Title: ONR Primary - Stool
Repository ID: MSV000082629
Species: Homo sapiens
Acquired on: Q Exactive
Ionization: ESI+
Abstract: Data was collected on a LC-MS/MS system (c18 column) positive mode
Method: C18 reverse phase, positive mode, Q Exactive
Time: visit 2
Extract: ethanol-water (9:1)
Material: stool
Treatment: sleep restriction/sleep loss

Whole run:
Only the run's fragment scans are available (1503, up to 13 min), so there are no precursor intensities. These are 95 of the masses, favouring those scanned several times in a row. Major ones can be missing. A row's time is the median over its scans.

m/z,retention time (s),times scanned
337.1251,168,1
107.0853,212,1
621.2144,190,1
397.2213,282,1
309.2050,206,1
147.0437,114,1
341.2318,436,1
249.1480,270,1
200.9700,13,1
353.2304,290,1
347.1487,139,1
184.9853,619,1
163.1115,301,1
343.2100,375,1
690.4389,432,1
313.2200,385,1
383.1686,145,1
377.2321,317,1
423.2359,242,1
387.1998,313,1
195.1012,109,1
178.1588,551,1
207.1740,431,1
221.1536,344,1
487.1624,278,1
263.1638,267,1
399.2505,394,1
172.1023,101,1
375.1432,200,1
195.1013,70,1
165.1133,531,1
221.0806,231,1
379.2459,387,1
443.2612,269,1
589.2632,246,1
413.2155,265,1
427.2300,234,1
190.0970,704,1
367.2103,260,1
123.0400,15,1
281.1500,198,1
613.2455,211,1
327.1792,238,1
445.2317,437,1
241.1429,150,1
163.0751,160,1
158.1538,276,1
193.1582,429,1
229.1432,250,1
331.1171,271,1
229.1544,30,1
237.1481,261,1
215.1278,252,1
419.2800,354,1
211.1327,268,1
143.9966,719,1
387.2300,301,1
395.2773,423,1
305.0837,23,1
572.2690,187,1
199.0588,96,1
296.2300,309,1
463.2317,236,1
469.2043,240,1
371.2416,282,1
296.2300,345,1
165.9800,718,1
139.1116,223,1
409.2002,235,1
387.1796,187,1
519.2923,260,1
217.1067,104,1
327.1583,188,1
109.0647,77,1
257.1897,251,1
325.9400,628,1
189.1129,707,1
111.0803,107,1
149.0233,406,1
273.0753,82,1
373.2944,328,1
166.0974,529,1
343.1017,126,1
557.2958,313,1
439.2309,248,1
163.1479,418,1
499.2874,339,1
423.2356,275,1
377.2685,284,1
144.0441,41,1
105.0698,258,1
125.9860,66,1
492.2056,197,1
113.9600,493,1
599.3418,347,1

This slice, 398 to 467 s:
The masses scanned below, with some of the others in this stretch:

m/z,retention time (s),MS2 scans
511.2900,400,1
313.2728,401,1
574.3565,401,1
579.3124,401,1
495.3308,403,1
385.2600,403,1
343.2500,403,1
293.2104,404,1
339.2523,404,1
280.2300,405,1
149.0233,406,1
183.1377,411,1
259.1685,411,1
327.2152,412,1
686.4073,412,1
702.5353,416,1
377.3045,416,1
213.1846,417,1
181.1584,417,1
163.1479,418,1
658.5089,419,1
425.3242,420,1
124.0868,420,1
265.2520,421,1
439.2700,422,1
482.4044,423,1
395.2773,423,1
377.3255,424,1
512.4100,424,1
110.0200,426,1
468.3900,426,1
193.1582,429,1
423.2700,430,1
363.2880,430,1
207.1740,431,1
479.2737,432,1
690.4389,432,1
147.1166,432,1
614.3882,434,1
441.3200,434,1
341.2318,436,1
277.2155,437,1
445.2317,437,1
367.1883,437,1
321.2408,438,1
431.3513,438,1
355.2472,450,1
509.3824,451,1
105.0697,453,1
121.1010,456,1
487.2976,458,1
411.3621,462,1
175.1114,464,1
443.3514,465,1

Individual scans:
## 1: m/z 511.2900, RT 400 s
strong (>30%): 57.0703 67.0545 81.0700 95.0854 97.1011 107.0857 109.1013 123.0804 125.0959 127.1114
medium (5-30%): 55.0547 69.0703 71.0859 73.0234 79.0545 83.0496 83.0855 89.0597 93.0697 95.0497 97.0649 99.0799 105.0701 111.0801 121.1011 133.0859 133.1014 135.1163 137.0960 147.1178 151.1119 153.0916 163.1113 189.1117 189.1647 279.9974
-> Candidate ion formulas, none certain: C27H43O9+, score 0.62. Under C27H43O9+: assigned ions: 189.1647 C14H21+, 189.1117 C9H17O4+, 163.1113 C11H15O+, 153.0916 C9H13O2+, 151.1119 C10H15O+, 137.0960 C9H13O+, 135.1163 C10H15+, 133.1014 C10H13+, 133.0859 C6H13O3+, 127.1114 C8H15O+, 125.0959 C8H13O+, 123.0804 C8H11O+, 121.1011 C9H13+, 111.0801 C7H11O+, 109.1013 C8H13+, 107.0857 C8H11+, 105.0701 C8H9+, 99.0799 C6H11O+, 97.1011 C7H13+, 97.0649 C6H9O+, 95.0854 C7H11+, 95.0497 C6H7O+, 93.0697 C7H9+, 89.0597 C4H9O2+, 83.0855 C6H11+, 83.0496 C5H7O+, 81.0700 C6H9+, 79.0545 C6H7+, 71.0859 C5H11+, 69.0703 C5H9+, 67.0545 C5H7+, 57.0703 C4H9+, 55.0547 C4H7+.

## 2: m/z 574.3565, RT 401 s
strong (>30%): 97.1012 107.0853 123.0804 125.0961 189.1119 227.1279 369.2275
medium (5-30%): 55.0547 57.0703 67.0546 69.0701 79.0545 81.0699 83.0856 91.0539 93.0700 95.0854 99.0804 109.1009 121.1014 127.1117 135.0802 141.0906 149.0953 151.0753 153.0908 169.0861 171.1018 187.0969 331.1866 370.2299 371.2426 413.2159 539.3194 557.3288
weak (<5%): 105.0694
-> Ion formula probably C29H52NO10+.
Fragment ions: 55.0547 = C4H7+; 57.0703 = C4H9+; 67.0546 = C5H7+; 69.0701 = C5H9+; 79.0545 = C6H7+; 81.0699 = C6H9+; 83.0856 = C6H11+; 91.0539 = C7H7+; 93.0700 = C7H9+; 95.0854 = C7H11+; 97.1012 = C7H13+; 99.0804 = C6H11O+; 105.0694 = C8H9+; 107.0853 = C8H11+; 109.1009 = C8H13+; 121.1014 = C9H13+; 123.0804 = C8H11O+; 125.0961 = C8H13O+; 127.1117 = C8H15O+; 135.0802 = C9H11O+; 141.0906 = C8H13O2+; 149.0953 = C10H13O+; 151.0753 = C9H11O2+; 153.0908 = C9H13O2+; 169.0861 = C9H13O3+; 171.1018 = C9H15O3+; 187.0969 = C9H15O4+; 189.1119 = C9H17O4+; 227.1279 = C12H19O4+; 369.2275 = C20H33O6+; 371.2426 = C20H35O6+; 413.2159 = C21H33O8+ loss of C8H19NO2; 539.3194 = C29H47O9+ loss of H2O + NH3

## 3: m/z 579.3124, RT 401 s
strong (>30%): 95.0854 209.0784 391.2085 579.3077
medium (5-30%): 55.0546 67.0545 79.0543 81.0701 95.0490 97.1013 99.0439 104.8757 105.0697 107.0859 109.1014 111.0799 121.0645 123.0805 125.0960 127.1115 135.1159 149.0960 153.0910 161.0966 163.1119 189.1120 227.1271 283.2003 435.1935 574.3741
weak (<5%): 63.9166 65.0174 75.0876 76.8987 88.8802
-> Small ions: 163.1119 C11H15O+, 153.0910 C9H13O2+, 149.0960 C10H13O+, 127.1115 C8H15O+, 125.0960 C8H13O+, 123.0805 C8H11O+, 121.0645 C8H9O+, 109.1014 C8H13+, 107.0859 C8H11+, 105.0697 C8H9+, 99.0439 C5H7O2+, 97.1013 C7H13+, 95.0854 C7H11+, 95.0490 C6H7O+, 81.0701 C6H9+, 79.0543 C6H7+, 67.0545 C5H7+, 55.0546 C4H7+. Candidate ion formulas, none certain: C29H48NaO10+, score 0.21.

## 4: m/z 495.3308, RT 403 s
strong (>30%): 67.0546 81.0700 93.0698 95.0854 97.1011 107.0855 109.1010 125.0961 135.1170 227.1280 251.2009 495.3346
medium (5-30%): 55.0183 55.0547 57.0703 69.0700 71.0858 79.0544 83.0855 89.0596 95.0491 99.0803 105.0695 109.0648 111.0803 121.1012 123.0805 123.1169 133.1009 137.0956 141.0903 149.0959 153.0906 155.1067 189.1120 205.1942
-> Ion formula probably C28H47O7+.
Fragment ions: 55.0183 = C3H3O+; 55.0547 = C4H7+; 57.0703 = C4H9+; 67.0546 = C5H7+; 69.0700 = C5H9+; 71.0858 = C5H11+; 79.0544 = C6H7+; 81.0700 = C6H9+; 83.0855 = C6H11+; 93.0698 = C7H9+; 95.0491 = C6H7O+; 95.0854 = C7H11+; 97.1011 = C7H13+; 99.0803 = C6H11O+; 105.0695 = C8H9+; 107.0855 = C8H11+; 109.0648 = C7H9O+; 109.1010 = C8H13+; 111.0803 = C7H11O+; 121.1012 = C9H13+; 123.0805 = C8H11O+; 123.1169 = C9H15+; 125.0961 = C8H13O+; 133.1009 = C10H13+; 135.1170 = C10H15+; 137.0956 = C9H13O+; 141.0903 = C8H13O2+; 149.0959 = C10H13O+; 153.0906 = C9H13O2+; 155.1067 = C9H15O2+; 189.1120 = C9H17O4+; 205.1942 = C15H25+; 227.1280 = C12H19O4+; 251.2009 = C16H27O2+; 495.3346 = C28H47O7+ precursor

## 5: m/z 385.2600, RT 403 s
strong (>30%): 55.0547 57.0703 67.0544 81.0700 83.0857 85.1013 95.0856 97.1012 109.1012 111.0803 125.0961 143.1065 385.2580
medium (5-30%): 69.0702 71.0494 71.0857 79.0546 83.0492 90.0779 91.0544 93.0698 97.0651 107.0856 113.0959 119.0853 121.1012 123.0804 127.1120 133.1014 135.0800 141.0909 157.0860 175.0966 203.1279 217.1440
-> Small ions: 157.0860 C8H13O3+, 143.1065 C8H15O2+, 141.0909 C8H13O2+, 135.0800 C9H11O+, 133.1014 C10H13+, 127.1120 C8H15O+, 125.0961 C8H13O+, 123.0804 C8H11O+, 121.1012 C9H13+, 119.0853 C9H11+, 113.0959 C7H13O+, 111.0803 C7H11O+, 109.1012 C8H13+, 107.0856 C8H11+, 97.1012 C7H13+, 97.0651 C6H9O+, 95.0856 C7H11+, 93.0698 C7H9+, 91.0544 C7H7+, 85.1013 C6H13+, 83.0857 C6H11+, 83.0492 C5H7O+, 81.0700 C6H9+, 79.0546 C6H7+, 71.0857 C5H11+, 71.0494 C4H7O+, 69.0702 C5H9+, 67.0544 C5H7+, 57.0703 C4H9+, 55.0547 C4H7+.

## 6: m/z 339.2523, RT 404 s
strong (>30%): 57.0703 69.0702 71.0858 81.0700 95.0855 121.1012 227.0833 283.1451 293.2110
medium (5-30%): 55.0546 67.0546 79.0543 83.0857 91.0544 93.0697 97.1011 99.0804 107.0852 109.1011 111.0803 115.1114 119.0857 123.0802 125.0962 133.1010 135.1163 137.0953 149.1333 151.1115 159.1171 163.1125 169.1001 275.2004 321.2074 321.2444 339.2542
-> Likely formula C20H34O4 ([M+H]+, ion C20H35O4+).
Fragment ions: 55.0546 = C4H7+; 57.0703 = C4H9+; 67.0546 = C5H7+; 69.0702 = C5H9+; 71.0858 = C5H11+; 79.0543 = C6H7+; 81.0700 = C6H9+; 83.0857 = C6H11+; 91.0544 = C7H7+; 93.0697 = C7H9+; 95.0855 = C7H11+; 97.1011 = C7H13+; 99.0804 = C6H11O+; 107.0852 = C8H11+; 109.1011 = C8H13+; 111.0803 = C7H11O+; 115.1114 = C7H15O+; 119.0857 = C9H11+; 121.1012 = C9H13+; 123.0802 = C8H11O+; 125.0962 = C8H13O+; 133.1010 = C10H13+; 135.1163 = C10H15+; 137.0953 = C9H13O+; 149.1333 = C11H17+ loss of C9H18O4; 151.1115 = C10H15O+ loss of C10H20O3; 159.1171 = C12H15+; 163.1125 = C11H15O+ loss of C9H20O3; 275.2004 = C18H27O2+; 293.2110 = C18H29O3+ loss of C2H6O; 339.2542 = C20H35O4+ precursor

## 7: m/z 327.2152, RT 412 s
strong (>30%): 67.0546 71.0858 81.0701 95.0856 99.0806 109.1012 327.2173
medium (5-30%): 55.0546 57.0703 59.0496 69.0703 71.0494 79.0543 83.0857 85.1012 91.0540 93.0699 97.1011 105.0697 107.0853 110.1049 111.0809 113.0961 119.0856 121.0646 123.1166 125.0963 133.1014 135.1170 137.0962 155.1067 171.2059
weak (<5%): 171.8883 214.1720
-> The ion is C18H31O5+. This ion alone may not settle the call.
Fragment ions: 55.0546 = C4H7+; 57.0703 = C4H9+; 59.0496 = C3H7O+; 67.0546 = C5H7+; 69.0703 = C5H9+; 71.0494 = C4H7O+; 71.0858 = C5H11+; 79.0543 = C6H7+; 81.0701 = C6H9+; 83.0857 = C6H11+; 85.1012 = C6H13+; 91.0540 = C7H7+; 93.0699 = C7H9+; 95.0856 = C7H11+; 97.1011 = C7H13+; 99.0806 = C6H11O+; 105.0697 = C8H9+; 107.0853 = C8H11+; 109.1012 = C8H13+; 111.0809 = C7H11O+; 113.0961 = C7H13O+; 119.0856 = C9H11+; 121.0646 = C8H9O+; 123.1166 = C9H15+; 125.0963 = C8H13O+; 133.1014 = C10H13+ loss of C8H18O5; 135.1170 = C10H15+ loss of C8H16O5; 137.0962 = C9H13O+ loss of C9H18O4; 155.1067 = C9H15O2+ loss of C9H16O3; 327.2173 = C18H31O5+ precursor

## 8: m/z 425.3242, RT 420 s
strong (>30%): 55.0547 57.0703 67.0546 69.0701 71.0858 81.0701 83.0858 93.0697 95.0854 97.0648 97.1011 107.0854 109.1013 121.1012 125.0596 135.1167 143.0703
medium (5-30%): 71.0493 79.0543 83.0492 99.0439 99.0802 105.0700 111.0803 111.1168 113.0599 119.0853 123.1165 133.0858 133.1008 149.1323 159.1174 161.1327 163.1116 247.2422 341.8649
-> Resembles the [M+H]+ spectrum of FA 22:1 (m/z 339.3258); the precursor differs by +C3H2O3. (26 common, 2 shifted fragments) Ion C25H45O5+, neutral C25H44O5. The scaffold is a hypothesis.
Fragment ions: 55.0547 = C4H7+; 57.0703 = C4H9+; 67.0546 = C5H7+; 69.0701 = C5H9+; 71.0493 = C4H7O+; 71.0858 = C5H11+; 79.0543 = C6H7+; 81.0701 = C6H9+; 83.0492 = C5H7O+; 83.0858 = C6H11+; 93.0697 = C7H9+; 95.0854 = C7H11+; 97.0648 = C6H9O+; 97.1011 = C7H13+; 99.0802 = C6H11O+; 107.0854 = C8H11+; 109.1013 = C8H13+; 111.0803 = C7H11O+; 111.1168 = C8H15+; 121.1012 = C9H13+; 123.1165 = C9H15+; 135.1167 = C10H15+; 143.0703 = C7H11O3+; 149.1323 = C11H17+; 247.2422 = C18H31+ loss of C7H14O5

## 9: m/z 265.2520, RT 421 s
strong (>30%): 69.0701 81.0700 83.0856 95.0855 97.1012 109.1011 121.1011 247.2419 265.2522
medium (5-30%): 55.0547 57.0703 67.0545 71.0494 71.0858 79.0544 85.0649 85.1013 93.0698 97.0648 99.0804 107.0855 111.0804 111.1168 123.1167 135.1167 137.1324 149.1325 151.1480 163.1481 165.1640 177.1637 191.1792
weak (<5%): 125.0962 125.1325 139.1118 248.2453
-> The ion is C18H33O+.
Fragment ions: 55.0547 = C4H7+; 57.0703 = C4H9+; 67.0545 = C5H7+ loss of C13H26O; 69.0701 = C5H9+ loss of C13H24O; 71.0494 = C4H7O+ loss of C14H26; 71.0858 = C5H11+ loss of C13H22O; 79.0544 = C6H7+ loss of C12H26O; 81.0700 = C6H9+ loss of C12H24O; 83.0856 = C6H11+ loss of C12H22O; 85.0649 = C5H9O+ loss of C13H24; 85.1013 = C6H13+ loss of C12H20O; 93.0698 = C7H9+ loss of C11H24O; 95.0855 = C7H11+ loss of C11H22O; 97.0648 = C6H9O+ loss of C12H24; 97.1012 = C7H13+ loss of C11H20O; 99.0804 = C6H11O+ loss of C12H22; 107.0855 = C8H11+ loss of C10H22O; 109.1011 = C8H13+ loss of C10H20O; 111.0804 = C7H11O+ loss of C11H22; 111.1168 = C8H15+ loss of C10H18O; 121.1011 = C9H13+ loss of C9H20O; 123.1167 = C9H15+ loss of C9H18O; 125.0962 = C8H13O+ loss of C10H20; 125.1325 = C9H17+ loss of C9H16O; 135.1167 = C10H15+ loss of C8H18O; 137.1324 = C10H17+ loss of C8H16O; 139.1118 = C9H15O+ loss of C9H18; 149.1325 = C11H17+ loss of C7H16O; 151.1480 = C11H19+ loss of C7H14O; 163.1481 = C12H19+ loss of C6H14O; 165.1640 = C12H21+ loss of C6H12O; 177.1637 = C13H21+ loss of C5H12O; 191.1792 = C14H23+ loss of C4H10O; 247.2419 = C18H31+ loss of H2O; 265.2522 = C18H33O+ precursor

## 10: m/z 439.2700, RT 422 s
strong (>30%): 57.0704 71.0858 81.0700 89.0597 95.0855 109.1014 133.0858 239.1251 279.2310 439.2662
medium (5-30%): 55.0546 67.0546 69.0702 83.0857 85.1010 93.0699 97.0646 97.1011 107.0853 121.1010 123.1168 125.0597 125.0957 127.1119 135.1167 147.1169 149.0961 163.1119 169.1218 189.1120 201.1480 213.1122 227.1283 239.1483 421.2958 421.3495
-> Small ions: 163.1119 C11H15O+, 149.0961 C10H13O+, 147.1169 C11H15+, 135.1167 C10H15+, 133.0858 C6H13O3+, 127.1119 C8H15O+, 125.0957 C8H13O+, 125.0597 C7H9O2+, 123.1168 C9H15+, 121.1010 C9H13+, 109.1014 C8H13+, 107.0853 C8H11+, 97.1011 C7H13+, 97.0646 C6H9O+, 95.0855 C7H11+, 93.0699 C7H9+, 89.0597 C4H9O2+, 85.1010 C6H13+, 83.0857 C6H11+, 81.0700 C6H9+, 71.0858 C5H11+, 69.0702 C5H9+, 67.0546 C5H7+, 57.0704 C4H9+, 55.0546 C4H7+.

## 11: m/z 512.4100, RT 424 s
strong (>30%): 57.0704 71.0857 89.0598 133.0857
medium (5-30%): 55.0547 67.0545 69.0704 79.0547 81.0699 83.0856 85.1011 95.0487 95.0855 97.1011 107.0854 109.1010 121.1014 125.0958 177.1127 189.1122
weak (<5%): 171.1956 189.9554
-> Small ions: 133.0857 C6H13O3+, 125.0958 C8H13O+, 121.1014 C9H13+, 109.1010 C8H13+, 107.0854 C8H11+, 97.1011 C7H13+, 95.0855 C7H11+, 95.0487 C6H7O+, 89.0598 C4H9O2+, 85.1011 C6H13+, 83.0856 C6H11+, 81.0699 C6H9+, 79.0547 C6H7+, 71.0857 C5H11+, 69.0704 C5H9+, 67.0545 C5H7+, 57.0704 C4H9+, 55.0547 C4H7+. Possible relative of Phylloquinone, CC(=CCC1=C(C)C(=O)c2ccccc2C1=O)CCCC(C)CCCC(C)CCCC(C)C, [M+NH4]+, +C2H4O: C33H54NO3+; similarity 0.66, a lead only.

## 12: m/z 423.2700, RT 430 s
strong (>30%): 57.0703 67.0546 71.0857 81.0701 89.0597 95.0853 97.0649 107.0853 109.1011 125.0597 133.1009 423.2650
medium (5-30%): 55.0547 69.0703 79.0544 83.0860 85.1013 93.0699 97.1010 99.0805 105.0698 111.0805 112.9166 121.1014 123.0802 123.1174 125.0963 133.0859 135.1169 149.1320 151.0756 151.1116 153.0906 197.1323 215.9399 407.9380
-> Small ions: 151.1116 C10H15O+, 151.0756 C9H11O2+, 149.1320 C11H17+, 135.1169 C10H15+, 133.1009 C10H13+, 133.0859 C6H13O3+, 125.0963 C8H13O+, 125.0597 C7H9O2+, 123.0802 C8H11O+, 121.1014 C9H13+, 111.0805 C7H11O+, 109.1011 C8H13+, 107.0853 C8H11+, 105.0698 C8H9+, 99.0805 C6H11O+, 97.1010 C7H13+, 97.0649 C6H9O+, 95.0853 C7H11+, 93.0699 C7H9+, 89.0597 C4H9O2+, 85.1013 C6H13+, 83.0860 C6H11+, 81.0701 C6H9+, 79.0544 C6H7+, 71.0857 C5H11+, 69.0703 C5H9+, 67.0546 C5H7+, 57.0703 C4H9+, 55.0547 C4H7+. Candidate ion formulas, none certain: C19H39N2O8+, score 0.21.

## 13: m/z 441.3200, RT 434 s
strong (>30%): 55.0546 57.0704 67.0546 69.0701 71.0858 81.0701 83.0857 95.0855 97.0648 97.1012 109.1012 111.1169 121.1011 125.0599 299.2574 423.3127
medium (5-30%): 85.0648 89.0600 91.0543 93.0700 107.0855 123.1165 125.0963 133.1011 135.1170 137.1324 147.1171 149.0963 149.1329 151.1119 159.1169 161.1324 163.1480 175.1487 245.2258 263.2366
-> Ion formula probably C25H45O6+.
Fragment ions: 55.0546 = C4H7+; 57.0704 = C4H9+; 67.0546 = C5H7+; 69.0701 = C5H9+; 71.0858 = C5H11+; 81.0701 = C6H9+; 83.0857 = C6H11+; 85.0648 = C5H9O+; 91.0543 = C7H7+; 93.0700 = C7H9+; 95.0855 = C7H11+; 97.0648 = C6H9O+; 97.1012 = C7H13+; 107.0855 = C8H11+; 109.1012 = C8H13+; 111.1169 = C8H15+; 121.1011 = C9H13+; 123.1165 = C9H15+; 125.0599 = C7H9O2+; 125.0963 = C8H13O+; 133.1011 = C10H13+; 135.1170 = C10H15+; 137.1324 = C10H17+; 147.1171 = C11H15+; 149.0963 = C10H13O+; 149.1329 = C11H17+; 151.1119 = C10H15O+; 159.1169 = C12H15+; 161.1324 = C12H17+; 163.1480 = C12H19+; 175.1487 = C13H19+; 245.2258 = C18H29+ loss of C7H16O6; 263.2366 = C18H31O+ loss of C7H14O5; 299.2574 = C18H35O3+ loss of C7H10O3

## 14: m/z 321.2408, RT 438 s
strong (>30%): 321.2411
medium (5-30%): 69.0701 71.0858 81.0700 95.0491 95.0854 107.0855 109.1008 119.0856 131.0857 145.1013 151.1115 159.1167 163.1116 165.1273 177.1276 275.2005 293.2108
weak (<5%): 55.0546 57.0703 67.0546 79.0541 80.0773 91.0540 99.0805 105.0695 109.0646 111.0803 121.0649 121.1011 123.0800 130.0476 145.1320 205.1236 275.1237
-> Level 3: related to FA 18:3 methyl ester, with +CO (+27.9949 Da). 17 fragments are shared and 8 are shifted. Ion C20H33O3+, neutral C20H32O3. The link is tentative.
Fragment ions: 55.0546 = C4H7+; 57.0703 = C4H9+; 67.0546 = C5H7+; 69.0701 = C5H9+; 71.0858 = C5H11+; 79.0541 = C6H7+; 81.0700 = C6H9+; 91.0540 = C7H7+; 95.0491 = C6H7O+; 95.0854 = C7H11+; 99.0805 = C6H11O+; 105.0695 = C8H9+; 107.0855 = C8H11+; 109.0646 = C7H9O+; 109.1008 = C8H13+; 111.0803 = C7H11O+; 119.0856 = C9H11+; 121.0649 = C8H9O+; 121.1011 = C9H13+; 123.0800 = C8H11O+ loss of C12H22O2; 131.0857 = C10H11+ loss of C10H22O3; 145.1013 = C11H13+ loss of C9H20O3; 151.1115 = C10H15O+ loss of C10H18O2; 159.1167 = C12H15+ loss of C8H18O3; 163.1116 = C11H15O+ loss of C9H18O2; 165.1273 = C11H17O+ loss of C9H16O2; 177.1276 = C12H17O+ loss of C8H16O2; 293.2108 = C18H29O3+ loss of C2H4; 321.2411 = C20H33O3+ precursor

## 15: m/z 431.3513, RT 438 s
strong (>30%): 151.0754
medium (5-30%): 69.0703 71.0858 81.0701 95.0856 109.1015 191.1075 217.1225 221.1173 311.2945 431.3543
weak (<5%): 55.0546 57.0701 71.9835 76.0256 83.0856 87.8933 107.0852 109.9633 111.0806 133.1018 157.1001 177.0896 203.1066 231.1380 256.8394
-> The ion is C28H47O3+. Likely class: Prenol lipids.
Fragment ions: 69.0703 = C5H9+; 71.0858 = C5H11+; 81.0701 = C6H9+; 83.0856 = C6H11+; 95.0856 = C7H11+; 109.1015 = C8H13+; 133.1018 = C10H13+; 151.0754 = C9H11O2+; 191.1075 = C12H15O2+; 203.1066 = C13H15O2+; 217.1225 = C14H17O2+; 221.1173 = C13H17O3+; 231.1380 = C15H19O2+; 311.2945 = C20H39O2+ loss of C8H8O; 431.3543 = C28H47O3+ precursor

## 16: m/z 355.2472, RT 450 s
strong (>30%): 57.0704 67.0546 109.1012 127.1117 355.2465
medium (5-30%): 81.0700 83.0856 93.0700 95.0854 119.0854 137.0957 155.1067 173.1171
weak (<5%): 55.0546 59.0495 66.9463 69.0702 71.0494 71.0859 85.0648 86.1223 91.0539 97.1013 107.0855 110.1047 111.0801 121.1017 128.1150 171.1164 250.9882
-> Ion formula probably C20H35O5+.
Fragment ions: 57.0704 = C4H9+; 67.0546 = C5H7+; 81.0700 = C6H9+; 83.0856 = C6H11+; 93.0700 = C7H9+; 95.0854 = C7H11+; 109.1012 = C8H13+; 119.0854 = C9H11+; 127.1117 = C8H15O+; 137.0957 = C9H13O+; 155.1067 = C9H15O2+; 173.1171 = C9H17O3+ loss of C11H18O2; 355.2465 = C20H35O5+ precursor

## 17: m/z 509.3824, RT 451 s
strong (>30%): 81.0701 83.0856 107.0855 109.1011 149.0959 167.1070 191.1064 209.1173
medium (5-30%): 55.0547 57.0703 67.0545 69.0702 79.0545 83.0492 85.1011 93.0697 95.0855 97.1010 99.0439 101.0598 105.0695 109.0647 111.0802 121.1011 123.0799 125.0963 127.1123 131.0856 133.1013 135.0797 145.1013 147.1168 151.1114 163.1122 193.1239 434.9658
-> Likely formula C30H52O6 ([M+H]+, ion C30H53O6+).
Fragment ions: 55.0547 = C4H7+; 57.0703 = C4H9+; 67.0545 = C5H7+; 69.0702 = C5H9+; 79.0545 = C6H7+; 81.0701 = C6H9+; 83.0492 = C5H7O+; 83.0856 = C6H11+; 85.1011 = C6H13+; 93.0697 = C7H9+; 95.0855 = C7H11+; 97.1010 = C7H13+; 99.0439 = C5H7O2+; 101.0598 = C5H9O2+; 105.0695 = C8H9+; 107.0855 = C8H11+; 109.0647 = C7H9O+; 109.1011 = C8H13+; 111.0802 = C7H11O+; 121.1011 = C9H13+; 123.0799 = C8H11O+; 125.0963 = C8H13O+; 127.1123 = C8H15O+; 131.0856 = C10H11+; 133.1013 = C10H13+; 135.0797 = C9H11O+; 145.1013 = C11H13+; 147.1168 = C11H15+; 149.0959 = C10H13O+; 151.1114 = C10H15O+; 163.1122 = C11H15O+; 167.1070 = C10H15O2+; 191.1064 = C12H15O2+; 209.1173 = C12H17O3+

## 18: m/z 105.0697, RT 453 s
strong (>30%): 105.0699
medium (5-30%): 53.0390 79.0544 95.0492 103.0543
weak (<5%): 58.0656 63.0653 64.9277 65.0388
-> The ion is C8H9+.

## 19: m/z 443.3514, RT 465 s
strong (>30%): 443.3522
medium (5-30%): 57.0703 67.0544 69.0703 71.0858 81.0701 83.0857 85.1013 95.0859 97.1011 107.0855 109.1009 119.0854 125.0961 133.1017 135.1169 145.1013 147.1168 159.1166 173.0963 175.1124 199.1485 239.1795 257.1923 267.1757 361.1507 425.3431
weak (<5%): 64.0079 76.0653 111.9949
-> The ion is C29H47O3+.
Fragment ions: 57.0703 = C4H9+; 67.0544 = C5H7+; 69.0703 = C5H9+; 71.0858 = C5H11+; 81.0701 = C6H9+; 83.0857 = C6H11+; 85.1013 = C6H13+; 95.0859 = C7H11+; 97.1011 = C7H13+; 107.0855 = C8H11+; 109.1009 = C8H13+; 119.0854 = C9H11+; 125.0961 = C8H13O+; 133.1017 = C10H13+; 135.1169 = C10H15+; 145.1013 = C11H13+; 147.1168 = C11H15+; 159.1166 = C12H15+; 173.0963 = C12H13O+; 175.1124 = C12H15O+; 199.1485 = C15H19+; 239.1795 = C18H23+; 443.3522 = C29H47O3+ precursor

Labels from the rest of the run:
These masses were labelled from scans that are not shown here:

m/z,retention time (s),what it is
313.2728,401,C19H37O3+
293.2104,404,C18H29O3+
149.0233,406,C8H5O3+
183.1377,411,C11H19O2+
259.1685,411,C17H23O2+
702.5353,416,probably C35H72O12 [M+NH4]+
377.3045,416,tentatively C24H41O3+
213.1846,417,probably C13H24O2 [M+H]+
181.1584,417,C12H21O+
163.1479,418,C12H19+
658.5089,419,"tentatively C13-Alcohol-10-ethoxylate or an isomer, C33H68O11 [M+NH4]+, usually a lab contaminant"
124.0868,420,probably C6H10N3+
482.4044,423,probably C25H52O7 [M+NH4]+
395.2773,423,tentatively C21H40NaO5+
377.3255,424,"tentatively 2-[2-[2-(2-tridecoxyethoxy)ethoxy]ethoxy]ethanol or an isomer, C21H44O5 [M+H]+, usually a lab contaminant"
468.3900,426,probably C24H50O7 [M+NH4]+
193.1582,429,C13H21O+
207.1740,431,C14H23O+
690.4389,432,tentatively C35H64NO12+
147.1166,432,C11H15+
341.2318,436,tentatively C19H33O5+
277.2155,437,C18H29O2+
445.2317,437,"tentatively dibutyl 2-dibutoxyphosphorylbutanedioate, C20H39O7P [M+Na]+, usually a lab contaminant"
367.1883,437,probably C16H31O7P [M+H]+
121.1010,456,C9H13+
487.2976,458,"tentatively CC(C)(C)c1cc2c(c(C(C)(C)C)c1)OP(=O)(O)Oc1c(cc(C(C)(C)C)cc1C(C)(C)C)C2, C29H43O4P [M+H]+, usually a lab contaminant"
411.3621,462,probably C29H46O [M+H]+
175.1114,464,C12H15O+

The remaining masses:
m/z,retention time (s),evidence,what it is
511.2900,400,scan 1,not assigned
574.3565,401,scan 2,tentatively C29H52NO10+
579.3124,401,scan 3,not assigned
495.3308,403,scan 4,tentatively C28H47O7+
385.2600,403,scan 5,not assigned
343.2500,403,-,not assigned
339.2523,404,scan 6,probably C20H34O4 [M+H]+
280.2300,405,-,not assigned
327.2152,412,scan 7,probably C18H31O5+
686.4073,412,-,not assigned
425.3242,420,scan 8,probably C25H44O5 [M+H]+
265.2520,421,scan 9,C18H33O+
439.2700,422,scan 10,not assigned
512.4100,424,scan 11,not assigned
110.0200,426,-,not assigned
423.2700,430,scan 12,not assigned
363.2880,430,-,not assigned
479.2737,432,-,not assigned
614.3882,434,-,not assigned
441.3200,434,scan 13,tentatively C25H45O6+
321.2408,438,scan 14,C20H33O3+
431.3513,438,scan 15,C28H47O3+
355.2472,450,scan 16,tentatively C20H35O5+
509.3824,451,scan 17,probably C30H52O6 [M+H]+
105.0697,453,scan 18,probably C8H9+
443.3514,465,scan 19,C29H47O3+